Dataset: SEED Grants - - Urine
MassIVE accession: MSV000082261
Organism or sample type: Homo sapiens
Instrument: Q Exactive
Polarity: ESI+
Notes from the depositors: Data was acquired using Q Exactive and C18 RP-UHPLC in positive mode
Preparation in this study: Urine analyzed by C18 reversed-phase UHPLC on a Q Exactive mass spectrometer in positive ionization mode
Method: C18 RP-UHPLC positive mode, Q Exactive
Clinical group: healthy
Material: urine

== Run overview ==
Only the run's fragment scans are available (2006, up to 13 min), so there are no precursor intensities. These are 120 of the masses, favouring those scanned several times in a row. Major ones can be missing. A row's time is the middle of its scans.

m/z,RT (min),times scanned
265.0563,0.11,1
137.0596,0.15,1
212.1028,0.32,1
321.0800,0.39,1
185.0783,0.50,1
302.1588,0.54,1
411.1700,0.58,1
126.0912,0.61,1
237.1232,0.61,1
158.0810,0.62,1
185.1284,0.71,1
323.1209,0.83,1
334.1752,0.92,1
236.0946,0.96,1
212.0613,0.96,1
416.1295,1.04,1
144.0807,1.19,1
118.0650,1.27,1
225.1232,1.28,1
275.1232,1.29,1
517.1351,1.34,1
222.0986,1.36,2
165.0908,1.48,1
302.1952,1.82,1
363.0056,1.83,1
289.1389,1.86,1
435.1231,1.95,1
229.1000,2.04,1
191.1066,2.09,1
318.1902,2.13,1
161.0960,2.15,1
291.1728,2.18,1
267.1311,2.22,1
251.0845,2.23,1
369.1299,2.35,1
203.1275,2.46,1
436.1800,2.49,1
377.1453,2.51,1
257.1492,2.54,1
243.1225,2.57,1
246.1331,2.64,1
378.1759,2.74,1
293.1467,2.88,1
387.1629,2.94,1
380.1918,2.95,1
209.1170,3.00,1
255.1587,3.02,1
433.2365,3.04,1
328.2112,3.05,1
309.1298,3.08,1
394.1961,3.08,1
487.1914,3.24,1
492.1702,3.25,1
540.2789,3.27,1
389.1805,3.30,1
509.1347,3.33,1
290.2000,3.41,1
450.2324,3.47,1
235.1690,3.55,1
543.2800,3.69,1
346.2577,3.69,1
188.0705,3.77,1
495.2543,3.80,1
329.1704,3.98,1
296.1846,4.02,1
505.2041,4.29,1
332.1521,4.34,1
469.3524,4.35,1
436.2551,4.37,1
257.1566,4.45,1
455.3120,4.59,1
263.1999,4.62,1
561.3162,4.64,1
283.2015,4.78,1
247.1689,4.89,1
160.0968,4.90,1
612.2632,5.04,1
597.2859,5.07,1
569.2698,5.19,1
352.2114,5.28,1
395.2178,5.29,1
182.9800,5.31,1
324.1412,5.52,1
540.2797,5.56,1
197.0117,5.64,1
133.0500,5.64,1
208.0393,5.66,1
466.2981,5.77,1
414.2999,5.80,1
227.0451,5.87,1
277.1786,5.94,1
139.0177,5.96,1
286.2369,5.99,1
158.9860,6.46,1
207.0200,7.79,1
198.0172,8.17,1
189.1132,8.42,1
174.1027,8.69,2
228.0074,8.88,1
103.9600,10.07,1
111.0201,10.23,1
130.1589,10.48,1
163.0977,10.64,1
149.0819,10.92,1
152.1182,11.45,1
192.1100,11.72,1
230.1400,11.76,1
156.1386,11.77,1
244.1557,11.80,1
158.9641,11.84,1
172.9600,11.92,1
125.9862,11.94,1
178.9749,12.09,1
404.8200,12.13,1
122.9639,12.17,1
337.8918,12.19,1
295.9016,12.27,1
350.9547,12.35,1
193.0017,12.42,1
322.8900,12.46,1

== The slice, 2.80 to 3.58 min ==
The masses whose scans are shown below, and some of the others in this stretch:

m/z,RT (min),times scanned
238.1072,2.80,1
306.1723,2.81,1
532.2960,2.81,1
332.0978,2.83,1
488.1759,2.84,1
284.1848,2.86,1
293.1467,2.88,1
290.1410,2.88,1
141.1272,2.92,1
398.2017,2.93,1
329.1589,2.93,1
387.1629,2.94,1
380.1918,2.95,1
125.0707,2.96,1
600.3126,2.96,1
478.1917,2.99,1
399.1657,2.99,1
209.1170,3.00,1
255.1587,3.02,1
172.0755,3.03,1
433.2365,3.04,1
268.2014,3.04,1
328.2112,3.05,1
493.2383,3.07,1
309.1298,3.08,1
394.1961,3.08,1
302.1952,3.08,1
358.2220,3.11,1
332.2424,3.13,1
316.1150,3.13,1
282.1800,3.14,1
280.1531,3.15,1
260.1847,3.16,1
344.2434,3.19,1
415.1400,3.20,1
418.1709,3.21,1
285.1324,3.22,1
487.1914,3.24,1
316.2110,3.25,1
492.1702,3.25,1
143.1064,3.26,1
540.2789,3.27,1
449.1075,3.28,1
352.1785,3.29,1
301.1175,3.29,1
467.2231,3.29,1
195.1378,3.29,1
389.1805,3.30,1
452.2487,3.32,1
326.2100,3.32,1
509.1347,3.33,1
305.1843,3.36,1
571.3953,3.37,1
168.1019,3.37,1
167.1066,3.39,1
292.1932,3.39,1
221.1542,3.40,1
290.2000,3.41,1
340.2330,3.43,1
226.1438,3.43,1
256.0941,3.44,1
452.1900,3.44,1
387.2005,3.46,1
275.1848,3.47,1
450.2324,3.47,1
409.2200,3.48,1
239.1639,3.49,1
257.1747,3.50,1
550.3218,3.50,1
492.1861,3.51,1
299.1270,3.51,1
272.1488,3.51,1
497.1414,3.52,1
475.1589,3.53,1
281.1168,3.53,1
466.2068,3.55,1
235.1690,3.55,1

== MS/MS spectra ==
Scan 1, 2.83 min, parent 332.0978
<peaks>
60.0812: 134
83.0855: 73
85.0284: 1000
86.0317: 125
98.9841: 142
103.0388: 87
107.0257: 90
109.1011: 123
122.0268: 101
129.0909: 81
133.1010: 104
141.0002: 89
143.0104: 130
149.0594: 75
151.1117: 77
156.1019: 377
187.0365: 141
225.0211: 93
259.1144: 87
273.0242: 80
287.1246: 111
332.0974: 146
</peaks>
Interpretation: Low-mass fragments fit 156.1019 C8H14NO2+, 109.1011 C8H13+, 103.0388 C4H7O3+, 85.0284 C4H5O2+, 83.0855 C6H11+, 60.0812 C3H10N+. Formula candidates: C14H22NO4S2+ 0.10. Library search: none.

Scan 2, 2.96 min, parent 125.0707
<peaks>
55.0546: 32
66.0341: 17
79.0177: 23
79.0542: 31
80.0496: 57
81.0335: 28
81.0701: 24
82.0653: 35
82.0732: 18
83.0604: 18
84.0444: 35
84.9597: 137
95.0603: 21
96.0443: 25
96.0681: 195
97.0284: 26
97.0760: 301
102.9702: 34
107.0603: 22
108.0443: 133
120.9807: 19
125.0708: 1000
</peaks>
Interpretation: Likely formula C6H8N2O ([M+H]+, ion C6H9N2O+).
Fragment ions:
55.0546 = C4H7+ (C2H2N2O lost)
66.0341 = C4H4N+ (C2H5NO lost)
79.0177 = C5H3O+ (CH6N2 lost)
80.0496 = C5H6N+ (CH3NO lost)
81.0335 = C5H5O+ (CH4N2 lost)
82.0653 = C5H8N+ (HNCO lost)
83.0604 = C4H7N2+ (C2H2O lost)
84.0444 = C4H6NO+ (C2H3N lost)
95.0603 = C5H7N2+ (CH2O lost)
96.0443 = C5H6NO+ (CH3N lost)
97.0760 = C5H9N2+ (CO lost)
107.0603 = C6H7N2+ (H2O lost)
108.0443 = C6H6NO+ (NH3 lost)
125.0708 = C6H9N2O+ (precursor)

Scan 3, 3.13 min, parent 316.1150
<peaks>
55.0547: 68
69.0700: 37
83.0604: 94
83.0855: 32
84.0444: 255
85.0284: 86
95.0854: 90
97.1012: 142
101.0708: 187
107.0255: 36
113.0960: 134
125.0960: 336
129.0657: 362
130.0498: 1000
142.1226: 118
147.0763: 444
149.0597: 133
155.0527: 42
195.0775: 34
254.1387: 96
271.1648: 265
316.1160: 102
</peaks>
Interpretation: Likely formula C15H19NO5 ([M+Na]+, ion C15H19NNaO5+). Class: Carboxylic acids and derivatives. Another ion of the same compound would help confirm this.
Fragment ions:
55.0547 = C4H7+
84.0444 = C4H6NO+
85.0284 = C4H5O2+
95.0854 = C7H11+
97.1012 = C7H13+
113.0960 = C7H13O+
125.0960 = C8H13O+
130.0498 = C5H8NO3+
142.1226 = C8H16NO+
149.0597 = C9H9O2+
316.1160 = C15H19NNaO5+ (precursor)

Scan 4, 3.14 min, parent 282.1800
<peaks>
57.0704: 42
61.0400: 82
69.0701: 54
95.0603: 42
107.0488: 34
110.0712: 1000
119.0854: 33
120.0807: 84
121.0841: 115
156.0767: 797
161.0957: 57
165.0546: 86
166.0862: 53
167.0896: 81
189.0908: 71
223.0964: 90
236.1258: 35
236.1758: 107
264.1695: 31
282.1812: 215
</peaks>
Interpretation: [M+H]+ of C14H23N3O3; probably 3-(1H-imidazol-5-yl)-2-(octanoylamino)propanoic acid, CCCCCCCC(=O)NC(Cc1cnc[nH]1)C(=O)O or a near isomer. Class: Carboxylic acids and derivatives.
Ranked candidates for C14H23N3O3 [M+H]+:
3-(1H-imidazol-5-yl)-2-(octanoylamino)propanoic acid, CCCCCCCC(=O)NC(Cc1cnc[nH]1)C(=O)O: 0.17
something else: 0.83
Fragment ions:
57.0704 = C4H9+
69.0701 = C5H9+
95.0603 = C5H7N2+
110.0712 = C5H8N3+
120.0807 = C8H10N+
156.0767 = C6H10N3O2+
161.0957 = C11H13O+
165.0546 = C9H9O3+
166.0862 = C9H12NO2+
189.0908 = C12H13O2+
236.1758 = C13H22N3O+ (CH2O2 lost)
282.1812 = C14H24N3O3+ (precursor)

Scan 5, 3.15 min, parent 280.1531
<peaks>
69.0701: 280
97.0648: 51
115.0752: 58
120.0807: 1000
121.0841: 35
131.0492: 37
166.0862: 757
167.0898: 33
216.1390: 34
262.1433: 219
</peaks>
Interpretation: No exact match. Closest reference: 3-hydroxydecanoyl phenylalanine, CCCCCCCC(O)CC(=O)NC(Cc1ccccc1)C(=O)O ([M+H]+ 336.2169), shifted by -56.0626 (-C4H8). Ion C15H22NO4+, neutral C15H21NO4. Suggests C4H8 fewer (shorter chain). The formula is firmer than the structure.
Fragment ions:
69.0701 = C5H9+
97.0648 = C6H9O+
120.0807 = C8H10N+
131.0492 = C9H7O+
166.0862 = C9H12NO2+
216.1390 = C14H18NO+ (CH2O2 + H2O lost)
262.1433 = C15H20NO3+ (H2O lost)

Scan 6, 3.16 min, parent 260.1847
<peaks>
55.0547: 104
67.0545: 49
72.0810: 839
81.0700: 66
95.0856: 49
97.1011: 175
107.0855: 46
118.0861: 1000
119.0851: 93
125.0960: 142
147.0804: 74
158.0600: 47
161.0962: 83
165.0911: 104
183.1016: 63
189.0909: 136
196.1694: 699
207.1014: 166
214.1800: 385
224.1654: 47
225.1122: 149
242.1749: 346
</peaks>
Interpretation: Level 3: related to the [M+H]+ ion of 3-hydroxynonanoyl valine, CCCCCCC(O)CC(=O)NC(C(=O)O)C(C)C, with -CH2 (-14.0157 Da). So [M+H]+ of C13H25NO4. The scaffold is a hypothesis.
Fragment ions:
55.0547 = C4H7+
67.0545 = C5H7+
72.0810 = C4H10N+
81.0700 = C6H9+
95.0856 = C7H11+
97.1011 = C7H13+
107.0855 = C8H11+
118.0861 = C5H12NO2+
125.0960 = C8H13O+
196.1694 = C12H22NO+ (CH2O2 + H2O lost)
214.1800 = C12H24NO2+ (CH2O2 lost)
224.1654 = C13H22NO2+ (2 H2O lost)
242.1749 = C13H24NO3+ (H2O lost)

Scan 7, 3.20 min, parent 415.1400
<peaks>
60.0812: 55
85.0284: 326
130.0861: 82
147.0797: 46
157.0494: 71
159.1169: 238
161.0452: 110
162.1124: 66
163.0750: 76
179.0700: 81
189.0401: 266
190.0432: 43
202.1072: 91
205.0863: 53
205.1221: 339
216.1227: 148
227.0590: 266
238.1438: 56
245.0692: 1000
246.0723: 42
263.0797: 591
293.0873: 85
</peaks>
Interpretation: Low-mass fragments fit 162.1124 C7H16NO3+, 159.1169 C12H15+, 85.0284 C4H5O2+, 60.0812 C3H10N+. No formula scored well. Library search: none.

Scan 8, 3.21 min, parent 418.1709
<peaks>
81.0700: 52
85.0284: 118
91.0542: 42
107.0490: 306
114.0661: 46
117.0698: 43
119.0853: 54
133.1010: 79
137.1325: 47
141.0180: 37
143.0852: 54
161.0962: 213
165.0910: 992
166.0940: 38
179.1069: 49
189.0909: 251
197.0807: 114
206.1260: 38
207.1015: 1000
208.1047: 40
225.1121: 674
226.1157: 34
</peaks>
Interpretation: Likely formula C18H24O10 ([M+NH4]+, ion C18H28NO10+).
Fragment ions:
81.0700 = C6H9+
85.0284 = C4H5O2+
91.0542 = C7H7+
107.0490 = C7H7O+
117.0698 = C9H9+
119.0853 = C9H11+
133.1010 = C10H13+
137.1325 = C10H17+
143.0852 = C11H11+
161.0962 = C11H13O+
165.0910 = C10H13O2+
179.1069 = C11H15O2+
189.0909 = C12H13O2+
197.0807 = C10H13O4+
207.1015 = C12H15O3+
225.1121 = C12H17O4+

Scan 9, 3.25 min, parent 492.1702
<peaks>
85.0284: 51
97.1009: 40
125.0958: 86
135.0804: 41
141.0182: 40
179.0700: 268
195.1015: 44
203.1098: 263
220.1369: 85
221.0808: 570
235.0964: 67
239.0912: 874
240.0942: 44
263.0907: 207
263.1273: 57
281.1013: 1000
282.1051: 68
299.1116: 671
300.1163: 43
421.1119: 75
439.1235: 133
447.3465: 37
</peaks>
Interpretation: Likely formula C20H26O13 ([M+NH4]+, ion C20H30NO13+).
Fragment ions:
85.0284 = C4H5O2+
125.0958 = C8H13O+
135.0804 = C9H11O+
141.0182 = C6H5O4+
179.0700 = C10H11O3+
195.1015 = C11H15O3+
221.0808 = C12H13O4+
235.0964 = C13H15O4+
239.0912 = C12H15O5+
263.0907 = C14H15O5+
263.1273 = C15H19O4+
281.1013 = C14H17O6+
299.1116 = C14H19O7+
421.1119 = C20H21O10+
439.1235 = C20H23O11+ (2 H2O + NH3 lost)

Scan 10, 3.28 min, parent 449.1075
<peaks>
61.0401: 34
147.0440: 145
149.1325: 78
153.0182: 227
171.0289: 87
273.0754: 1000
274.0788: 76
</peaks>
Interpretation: The ion is C21H21O11+. Class: Flavonoids.
Fragment ions:
147.0440 = C9H7O2+
153.0182 = C7H5O4+
171.0289 = C7H7O5+
273.0754 = C15H13O5+

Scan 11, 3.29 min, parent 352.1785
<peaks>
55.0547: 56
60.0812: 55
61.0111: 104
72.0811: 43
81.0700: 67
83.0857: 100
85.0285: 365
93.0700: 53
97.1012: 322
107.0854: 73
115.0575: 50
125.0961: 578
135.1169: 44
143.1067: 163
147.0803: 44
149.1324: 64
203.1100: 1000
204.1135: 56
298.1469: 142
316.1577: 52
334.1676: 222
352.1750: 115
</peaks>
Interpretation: Ion C15H30NO6S+; neutral C15H29NO6S, RDBE 2; structure open.
Fragment ions:
55.0547 = C4H7+
60.0812 = C3H10N+
61.0111 = C2H5S+
72.0811 = C4H10N+
81.0700 = C6H9+
83.0857 = C6H11+
85.0285 = C4H5O2+
93.0700 = C7H9+
97.1012 = C7H13+
107.0854 = C8H11+
115.0575 = C6H11S+
125.0961 = C8H13O+
135.1169 = C10H15+
143.1067 = C8H15O2+
147.0803 = C10H11O+
149.1324 = C11H17+
203.1100 = C10H19O2S+
298.1469 = C15H24NO3S+ (3 H2O lost)
316.1577 = C15H26NO4S+ (2 H2O lost)
334.1676 = C15H28NO5S+ (H2O lost)
352.1750 = C15H30NO6S+ (precursor)

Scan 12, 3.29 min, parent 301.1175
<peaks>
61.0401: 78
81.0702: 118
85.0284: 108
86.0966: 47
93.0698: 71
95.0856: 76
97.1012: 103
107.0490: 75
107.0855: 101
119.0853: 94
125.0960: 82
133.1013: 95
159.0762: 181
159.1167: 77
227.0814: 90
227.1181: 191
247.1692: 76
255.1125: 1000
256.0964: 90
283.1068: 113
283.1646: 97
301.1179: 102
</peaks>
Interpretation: Tentative composition C16H17N2O4+.
Fragment ions:
81.0702 = C6H9+
85.0284 = C4H5O2+
93.0698 = C7H9+
95.0856 = C7H11+
107.0490 = C7H7O+
107.0855 = C8H11+
119.0853 = C9H11+
125.0960 = C8H13O+
133.1013 = C10H13+
159.0762 = C6H11N2O3+
159.1167 = C12H15+
227.0814 = C13H11N2O2+ (C3H6O2 lost)
227.1181 = C14H15N2O+ (C2H2O3 lost)
255.1125 = C15H15N2O2+ (CH2O2 lost)
256.0964 = C15H14NO3+ (CH3NO lost)
283.1068 = C16H15N2O3+ (H2O lost)
301.1179 = C16H17N2O4+ (precursor)

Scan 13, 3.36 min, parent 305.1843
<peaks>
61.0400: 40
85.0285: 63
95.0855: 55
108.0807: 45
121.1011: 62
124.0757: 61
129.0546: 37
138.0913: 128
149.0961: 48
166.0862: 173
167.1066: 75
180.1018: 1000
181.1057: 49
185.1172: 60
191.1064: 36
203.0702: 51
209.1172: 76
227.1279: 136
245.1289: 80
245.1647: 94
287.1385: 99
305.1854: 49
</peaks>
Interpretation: The ion is C17H25N2O3+.
Fragment ions:
85.0285 = C4H5O2+
95.0855 = C7H11+
108.0807 = C7H10N+
121.1011 = C9H13+
124.0757 = C7H10NO+
138.0913 = C8H12NO+
149.0961 = C10H13O+
166.0862 = C9H12NO2+
167.1066 = C10H15O2+
180.1018 = C10H14NO2+
185.1172 = C10H17O3+
203.0702 = C12H11O3+
209.1172 = C12H17O3+ (C5H8N2 lost)
245.1289 = C14H17N2O2+ (C3H8O lost)
245.1647 = C15H21N2O+ (C2H4O2 lost)
305.1854 = C17H25N2O3+ (precursor)

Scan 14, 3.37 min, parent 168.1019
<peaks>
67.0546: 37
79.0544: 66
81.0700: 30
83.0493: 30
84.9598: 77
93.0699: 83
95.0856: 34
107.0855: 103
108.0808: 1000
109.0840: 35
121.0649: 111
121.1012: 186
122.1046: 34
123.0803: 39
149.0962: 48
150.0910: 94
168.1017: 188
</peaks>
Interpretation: The ion is C9H14NO2+.
Fragment ions:
79.0544 = C6H7+ (C3H7NO2 lost)
93.0699 = C7H9+ (C2H5NO2 lost)
107.0855 = C8H11+ (CH3NO2 lost)
108.0808 = C7H10N+ (C2H4O2 lost)
121.0649 = C8H9O+ (CH5NO lost)
150.0910 = C9H12NO+ (H2O lost)
168.1017 = C9H14NO2+ (precursor)

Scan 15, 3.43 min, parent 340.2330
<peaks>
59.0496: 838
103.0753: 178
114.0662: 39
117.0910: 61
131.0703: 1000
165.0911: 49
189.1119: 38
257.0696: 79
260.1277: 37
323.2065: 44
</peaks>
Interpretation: Likely formula C15H30O7 ([M+NH4]+, ion C15H34NO7+). Class: Organooxygen compounds.
Ranked candidates for C15H30O7 [M+NH4]+:
CC(O)COC(C)COC(C)COC(C)COC(C)C(=O)O (in silico): 0.17
something else: 0.83
Fragment ions:
59.0496 = C3H7O+
103.0753 = C5H11O2+
117.0910 = C6H13O2+
131.0703 = C6H11O3+
165.0911 = C10H13O2+
323.2065 = C15H31O7+ (NH3 lost)

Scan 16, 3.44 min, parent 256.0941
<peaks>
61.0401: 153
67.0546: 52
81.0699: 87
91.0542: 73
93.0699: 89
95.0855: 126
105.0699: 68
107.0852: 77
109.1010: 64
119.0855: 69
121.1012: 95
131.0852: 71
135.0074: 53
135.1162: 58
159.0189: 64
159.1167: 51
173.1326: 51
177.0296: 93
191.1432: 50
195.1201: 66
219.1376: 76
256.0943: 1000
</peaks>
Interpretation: Low-mass fragments fit 159.1167 C12H15+, 131.0852 C10H11+, 121.1012 C9H13+, 119.0855 C9H11+, 109.1010 C8H13+, 107.0852 C8H11+, 105.0699 C8H9+, 95.0855 C7H11+, 93.0699 C7H9+, 91.0542 C7H7+, 81.0699 C6H9+, 67.0546 C5H7+. No formula scored well. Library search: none.

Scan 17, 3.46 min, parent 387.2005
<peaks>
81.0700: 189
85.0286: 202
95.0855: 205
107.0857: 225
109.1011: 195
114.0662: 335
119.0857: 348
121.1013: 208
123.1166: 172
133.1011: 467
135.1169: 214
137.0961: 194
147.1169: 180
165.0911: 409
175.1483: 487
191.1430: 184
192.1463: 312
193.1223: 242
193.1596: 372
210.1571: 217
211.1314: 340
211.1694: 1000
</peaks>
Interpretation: Likely formula C19H30O8 ([M+H]+, ion C19H31O8+).
Fragment ions:
81.0700 = C6H9+
85.0286 = C4H5O2+
95.0855 = C7H11+
107.0857 = C8H11+
109.1011 = C8H13+
119.0857 = C9H11+
121.1013 = C9H13+
123.1166 = C9H15+
133.1011 = C10H13+
135.1169 = C10H15+
137.0961 = C9H13O+
147.1169 = C11H15+
165.0911 = C10H13O2+
175.1483 = C13H19+
191.1430 = C13H19O+
193.1223 = C12H17O2+
193.1596 = C13H21O+
211.1694 = C13H23O2+

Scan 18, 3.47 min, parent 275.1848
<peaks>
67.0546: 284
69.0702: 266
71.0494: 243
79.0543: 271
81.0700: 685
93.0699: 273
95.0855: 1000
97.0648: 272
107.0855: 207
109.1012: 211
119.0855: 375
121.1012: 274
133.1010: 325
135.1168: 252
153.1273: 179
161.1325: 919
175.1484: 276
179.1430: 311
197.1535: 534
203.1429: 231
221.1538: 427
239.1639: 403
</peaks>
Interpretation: Likely formula C14H26O5 ([M+H]+, ion C14H27O5+).
Fragment ions:
67.0546 = C5H7+
69.0702 = C5H9+
71.0494 = C4H7O+
79.0543 = C6H7+
81.0700 = C6H9+
93.0699 = C7H9+
95.0855 = C7H11+
97.0648 = C6H9O+
107.0855 = C8H11+
109.1012 = C8H13+
119.0855 = C9H11+
121.1012 = C9H13+
133.1010 = C10H13+
135.1168 = C10H15+
153.1273 = C10H17O+
161.1325 = C12H17+
175.1484 = C13H19+
179.1430 = C12H19O+
197.1535 = C12H21O2+ (C2H6O3 lost)
203.1429 = C14H19O+
221.1538 = C14H21O2+ (3 H2O lost)
239.1639 = C14H23O3+ (2 H2O lost)

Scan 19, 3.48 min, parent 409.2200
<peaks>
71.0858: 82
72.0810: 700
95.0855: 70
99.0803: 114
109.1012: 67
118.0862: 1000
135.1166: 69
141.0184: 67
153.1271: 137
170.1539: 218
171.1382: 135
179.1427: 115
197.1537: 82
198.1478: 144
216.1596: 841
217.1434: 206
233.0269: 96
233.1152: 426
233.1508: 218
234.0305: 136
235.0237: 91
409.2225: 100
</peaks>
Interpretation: Low-mass fragments fit 171.1382 C10H19O2+, 135.1166 C10H15+, 118.0862 C5H12NO2+, 109.1012 C8H13+, 95.0855 C7H11+, 72.0810 C4H10N+, 71.0858 C5H11+. No formula scored well. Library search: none.

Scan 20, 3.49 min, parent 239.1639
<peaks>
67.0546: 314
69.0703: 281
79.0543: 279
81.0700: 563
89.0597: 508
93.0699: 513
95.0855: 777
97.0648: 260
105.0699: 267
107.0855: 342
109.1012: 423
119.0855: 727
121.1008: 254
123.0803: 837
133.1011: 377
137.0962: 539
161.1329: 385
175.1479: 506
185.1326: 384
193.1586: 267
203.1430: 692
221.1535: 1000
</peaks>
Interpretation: Elutes with scan 18, and the two masses fit one molecule, C14H26O5, as [M+H]+ there and [M+H-2H2O]+ here. That would make the ion C14H23O3+.
Fragment ions:
67.0546 = C5H7+
69.0703 = C5H9+
79.0543 = C6H7+
81.0700 = C6H9+
93.0699 = C7H9+
95.0855 = C7H11+
97.0648 = C6H9O+
105.0699 = C8H9+
107.0855 = C8H11+
109.1012 = C8H13+
119.0855 = C9H11+
121.1008 = C9H13+
123.0803 = C8H11O+
133.1011 = C10H13+
137.0962 = C9H13O+
161.1329 = C12H17+ (C2H6O3 lost)
175.1479 = C13H19+ (CH2O2 + H2O lost)
193.1586 = C13H21O+ (CH2O2 lost)
203.1430 = C14H19O+ (2 H2O lost)
221.1535 = C14H21O2+ (H2O lost)

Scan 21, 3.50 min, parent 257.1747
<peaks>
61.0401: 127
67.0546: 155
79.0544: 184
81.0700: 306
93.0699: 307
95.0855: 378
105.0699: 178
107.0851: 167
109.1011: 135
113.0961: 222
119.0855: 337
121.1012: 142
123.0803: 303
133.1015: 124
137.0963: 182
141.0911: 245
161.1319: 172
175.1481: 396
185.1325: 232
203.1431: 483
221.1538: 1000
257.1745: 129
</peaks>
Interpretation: Elutes with scan 18, and the two masses fit one molecule, C14H26O5, as [M+H]+ there and [M+H-H2O]+ here. So this ion is probably C14H25O4+.
Fragment ions:
67.0546 = C5H7+
79.0544 = C6H7+
81.0700 = C6H9+
93.0699 = C7H9+
95.0855 = C7H11+
105.0699 = C8H9+
107.0851 = C8H11+
109.1011 = C8H13+
113.0961 = C7H13O+
119.0855 = C9H11+
121.1012 = C9H13+
123.0803 = C8H11O+
133.1015 = C10H13+
137.0963 = C9H13O+
141.0911 = C8H13O2+
161.1319 = C12H17+
175.1481 = C13H19+
185.1325 = C14H17+
203.1431 = C14H19O+ (3 H2O lost)
221.1538 = C14H21O2+ (2 H2O lost)
257.1745 = C14H25O4+ (precursor)

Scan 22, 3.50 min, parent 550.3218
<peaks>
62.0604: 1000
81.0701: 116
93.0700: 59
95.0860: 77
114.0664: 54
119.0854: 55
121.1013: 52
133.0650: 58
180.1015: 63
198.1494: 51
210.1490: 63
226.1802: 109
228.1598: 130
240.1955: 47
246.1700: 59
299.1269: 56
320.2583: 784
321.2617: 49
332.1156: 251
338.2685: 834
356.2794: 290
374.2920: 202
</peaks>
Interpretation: The ion is C26H48NO11+.
Fragment ions:
62.0604 = C2H8NO+
81.0701 = C6H9+
93.0700 = C7H9+
95.0860 = C7H11+
119.0854 = C9H11+
121.1013 = C9H13+
133.0650 = C9H9O+
180.1015 = C10H14NO2+
198.1494 = C11H20NO2+
210.1490 = C12H20NO2+
226.1802 = C13H24NO2+
228.1598 = C12H22NO3+
240.1955 = C14H26NO2+
246.1700 = C12H24NO4+
299.1269 = C18H19O4+
320.2583 = C20H34NO2+
338.2685 = C20H36NO3+
356.2794 = C20H38NO4+
374.2920 = C20H40NO5+

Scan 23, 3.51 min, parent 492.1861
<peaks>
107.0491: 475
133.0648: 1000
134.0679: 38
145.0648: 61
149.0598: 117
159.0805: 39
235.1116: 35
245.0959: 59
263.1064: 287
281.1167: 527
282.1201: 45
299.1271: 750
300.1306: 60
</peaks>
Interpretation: Tentatively Enterolactone 3''-glucuronide, O=C1OCC(Cc2cccc(OC3OC(C(=O)O)C(O)C(O)C3O)c2)C1Cc1cccc(O)c1 or a related isomer (C24H26O10, [M+NH4]+). Class: Lignan glycosides.
Ranked candidates for C24H26O10 [M+NH4]+:
Enterolactone 3''-glucuronide, O=C1OCC(Cc2cccc(OC3OC(C(=O)O)C(O)C(O)C3O)c2)C1Cc1cccc(O)c1: 0.26
Enterolactone 3'-glucuronide, O=C1OCC(Cc2cccc(O)c2)C1Cc1cccc(OC2OC(C(=O)O)C(O)C(O)C2O)c1: 0.24
something else: 0.50
Fragment ions:
107.0491 = C7H7O+
133.0648 = C9H9O+
145.0648 = C10H9O+
149.0598 = C9H9O2+
245.0959 = C18H13O+
263.1064 = C18H15O2+
281.1167 = C18H17O3+
299.1271 = C18H19O4+

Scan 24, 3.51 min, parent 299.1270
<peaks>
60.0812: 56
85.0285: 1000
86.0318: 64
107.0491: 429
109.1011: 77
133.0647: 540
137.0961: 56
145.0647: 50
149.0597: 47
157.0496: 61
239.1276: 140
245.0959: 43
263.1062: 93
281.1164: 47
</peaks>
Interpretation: The ion is C18H19O4+.
Fragment ions:
85.0285 = C4H5O2+
107.0491 = C7H7O+
109.1011 = C8H13+
133.0647 = C9H9O+
137.0961 = C9H13O+
145.0647 = C10H9O+
149.0597 = C9H9O2+
157.0496 = C7H9O4+
245.0959 = C18H13O+ (3 H2O lost)
263.1062 = C18H15O2+ (2 H2O lost)
281.1164 = C18H17O3+ (H2O lost)

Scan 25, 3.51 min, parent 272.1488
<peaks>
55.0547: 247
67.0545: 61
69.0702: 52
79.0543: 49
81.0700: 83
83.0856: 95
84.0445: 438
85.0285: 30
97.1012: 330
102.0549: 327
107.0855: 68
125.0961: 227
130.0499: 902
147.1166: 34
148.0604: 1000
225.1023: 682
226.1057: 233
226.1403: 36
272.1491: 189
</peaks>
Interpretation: The ion is C13H22NO5+. Class: Carboxylic acids and derivatives.
Fragment ions:
55.0547 = C4H7+
67.0545 = C5H7+
69.0702 = C5H9+
79.0543 = C6H7+
81.0700 = C6H9+
83.0856 = C6H11+
84.0445 = C4H6NO+
97.1012 = C7H13+
102.0549 = C4H8NO2+
107.0855 = C8H11+
125.0961 = C8H13O+
130.0499 = C5H8NO3+
148.0604 = C5H10NO4+
272.1491 = C13H22NO5+ (precursor)

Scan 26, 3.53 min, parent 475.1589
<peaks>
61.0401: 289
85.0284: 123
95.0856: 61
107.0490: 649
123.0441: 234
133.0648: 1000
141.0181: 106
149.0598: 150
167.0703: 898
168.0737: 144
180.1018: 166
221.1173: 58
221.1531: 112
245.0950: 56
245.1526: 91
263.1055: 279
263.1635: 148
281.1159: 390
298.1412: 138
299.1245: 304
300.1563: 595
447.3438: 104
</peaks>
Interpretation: Comes out with scan 23, and the two masses fit one molecule, C24H26O10, as [M+NH4]+ there and [M+H]+ here. That would make the ion C24H27O10+.
Ranked candidates for C24H26O10 [M+H]+:
Enterolactone 3''-glucuronide, O=C1OCC(Cc2cccc(OC3OC(C(=O)O)C(O)C(O)C3O)c2)C1Cc1cccc(O)c1: 0.33
Enterolactone 3'-glucuronide, O=C1OCC(Cc2cccc(O)c2)C1Cc1cccc(OC2OC(C(=O)O)C(O)C(O)C2O)c1: 0.29
something else: 0.38
Fragment ions:
85.0284 = C4H5O2+
95.0856 = C7H11+
107.0490 = C7H7O+
123.0441 = C7H7O2+
133.0648 = C9H9O+
141.0181 = C6H5O4+
149.0598 = C9H9O2+
167.0703 = C9H11O3+
221.1173 = C13H17O3+
221.1531 = C14H21O2+
245.0950 = C18H13O+
245.1526 = C16H21O2+
263.1055 = C18H15O2+
263.1635 = C16H23O3+
281.1159 = C18H17O3+
298.1412 = C15H22O6+•

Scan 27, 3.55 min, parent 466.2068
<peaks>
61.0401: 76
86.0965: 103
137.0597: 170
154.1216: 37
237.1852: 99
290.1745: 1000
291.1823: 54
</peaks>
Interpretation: Likely formula C23H31NO9 ([M+H]+, ion C23H32NO9+).
Fragment ions:
86.0965 = C5H12N+
137.0597 = C8H9O2+
237.1852 = C15H25O2+
290.1745 = C17H24NO3+

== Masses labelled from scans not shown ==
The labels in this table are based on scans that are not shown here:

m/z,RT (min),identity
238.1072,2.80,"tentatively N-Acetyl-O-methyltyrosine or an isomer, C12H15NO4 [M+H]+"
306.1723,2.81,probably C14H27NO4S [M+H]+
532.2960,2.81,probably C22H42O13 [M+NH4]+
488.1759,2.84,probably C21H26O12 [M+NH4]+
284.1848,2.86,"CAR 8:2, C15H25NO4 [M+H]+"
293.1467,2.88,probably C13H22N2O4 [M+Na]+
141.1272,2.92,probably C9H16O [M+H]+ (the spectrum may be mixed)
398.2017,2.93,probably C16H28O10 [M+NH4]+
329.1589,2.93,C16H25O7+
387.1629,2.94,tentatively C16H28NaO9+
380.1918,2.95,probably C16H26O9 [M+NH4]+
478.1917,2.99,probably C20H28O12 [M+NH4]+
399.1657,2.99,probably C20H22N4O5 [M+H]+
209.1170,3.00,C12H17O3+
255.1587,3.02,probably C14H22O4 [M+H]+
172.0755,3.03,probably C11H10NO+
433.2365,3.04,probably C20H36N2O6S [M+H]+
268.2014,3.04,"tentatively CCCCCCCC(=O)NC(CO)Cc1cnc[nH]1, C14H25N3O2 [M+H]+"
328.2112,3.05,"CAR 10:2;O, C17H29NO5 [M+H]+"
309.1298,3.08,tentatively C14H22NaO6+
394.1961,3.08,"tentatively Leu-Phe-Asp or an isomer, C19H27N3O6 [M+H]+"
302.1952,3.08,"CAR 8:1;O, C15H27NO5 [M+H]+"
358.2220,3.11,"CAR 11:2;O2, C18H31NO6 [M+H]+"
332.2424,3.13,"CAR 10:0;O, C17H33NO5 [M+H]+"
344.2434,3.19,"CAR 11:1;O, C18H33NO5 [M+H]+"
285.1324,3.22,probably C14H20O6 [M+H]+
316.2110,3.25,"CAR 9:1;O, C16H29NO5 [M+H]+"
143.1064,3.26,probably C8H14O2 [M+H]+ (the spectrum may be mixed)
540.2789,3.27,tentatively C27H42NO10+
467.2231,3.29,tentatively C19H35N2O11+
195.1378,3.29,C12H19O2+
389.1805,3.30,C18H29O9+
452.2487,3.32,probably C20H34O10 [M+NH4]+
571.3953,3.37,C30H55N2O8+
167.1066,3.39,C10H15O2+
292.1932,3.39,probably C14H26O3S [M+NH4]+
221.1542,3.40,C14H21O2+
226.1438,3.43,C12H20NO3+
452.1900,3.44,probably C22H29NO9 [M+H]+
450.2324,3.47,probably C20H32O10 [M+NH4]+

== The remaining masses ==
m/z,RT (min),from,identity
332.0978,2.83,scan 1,no label
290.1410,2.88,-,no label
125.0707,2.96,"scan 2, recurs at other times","probably C6H8N2O [M+H]+ (perhaps background, or a peak's tail)"
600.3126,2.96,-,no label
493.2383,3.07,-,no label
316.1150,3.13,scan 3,probably C15H19NO5 [M+Na]+
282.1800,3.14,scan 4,"likely 3-(1H-imidazol-5-yl)-2-(octanoylamino)propanoic acid or an isomer, C14H23N3O3 [M+H]+"
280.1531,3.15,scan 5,probably C15H21NO4 [M+H]+
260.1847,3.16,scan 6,probably C13H25NO4 [M+H]+
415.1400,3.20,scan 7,no label
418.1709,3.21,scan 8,probably C18H24O10 [M+NH4]+
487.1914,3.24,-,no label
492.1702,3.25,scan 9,probably C20H26O13 [M+NH4]+
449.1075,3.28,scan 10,C21H21O11+
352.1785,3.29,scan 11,C15H30NO6S+
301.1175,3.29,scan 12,tentatively C16H17N2O4+
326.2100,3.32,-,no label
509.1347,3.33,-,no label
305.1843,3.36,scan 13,C17H25N2O3+
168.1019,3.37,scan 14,C9H14NO2+
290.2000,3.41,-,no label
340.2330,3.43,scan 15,probably C15H30O7 [M+NH4]+
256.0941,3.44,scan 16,no label
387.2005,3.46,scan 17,probably C19H30O8 [M+H]+
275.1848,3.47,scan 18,probably C14H26O5 [M+H]+
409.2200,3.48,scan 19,no label
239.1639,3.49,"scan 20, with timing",probably [M+H-2H2O]+ of the molecule that gives 275.1848 (C14H26O5)
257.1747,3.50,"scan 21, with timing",probably [M+H-H2O]+ of the molecule that gives 275.1848 (C14H26O5)
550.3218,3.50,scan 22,C26H48NO11+
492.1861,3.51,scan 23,"tentatively Enterolactone 3''-glucuronide or an isomer, C24H26O10 [M+NH4]+"
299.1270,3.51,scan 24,C18H19O4+
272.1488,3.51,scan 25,C13H22NO5+
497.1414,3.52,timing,probably [M+Na]+ of the molecule that gives 492.1861 (tentatively Enterolactone 3''-glucuronide or an isomer)
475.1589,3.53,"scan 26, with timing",probably [M+H]+ of the molecule that gives 492.1861 (tentatively Enterolactone 3''-glucuronide or an isomer)
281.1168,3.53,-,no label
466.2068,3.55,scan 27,probably C23H31NO9 [M+H]+
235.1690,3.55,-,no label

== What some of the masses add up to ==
- At 3.47 min, 3 masses probably come from one molecule, C14H26O5: 275.1848 [M+H]+, 257.1747 [M+H-H2O]+ and 239.1639 [M+H-2H2O]+.
- At 3.51 min, 3 masses probably come from one molecule, tentatively Enterolactone 3''-glucuronide or an isomer (C24H26O10): 492.1861 [M+NH4]+, 475.1589 [M+H]+ and 497.1414 [M+Na]+.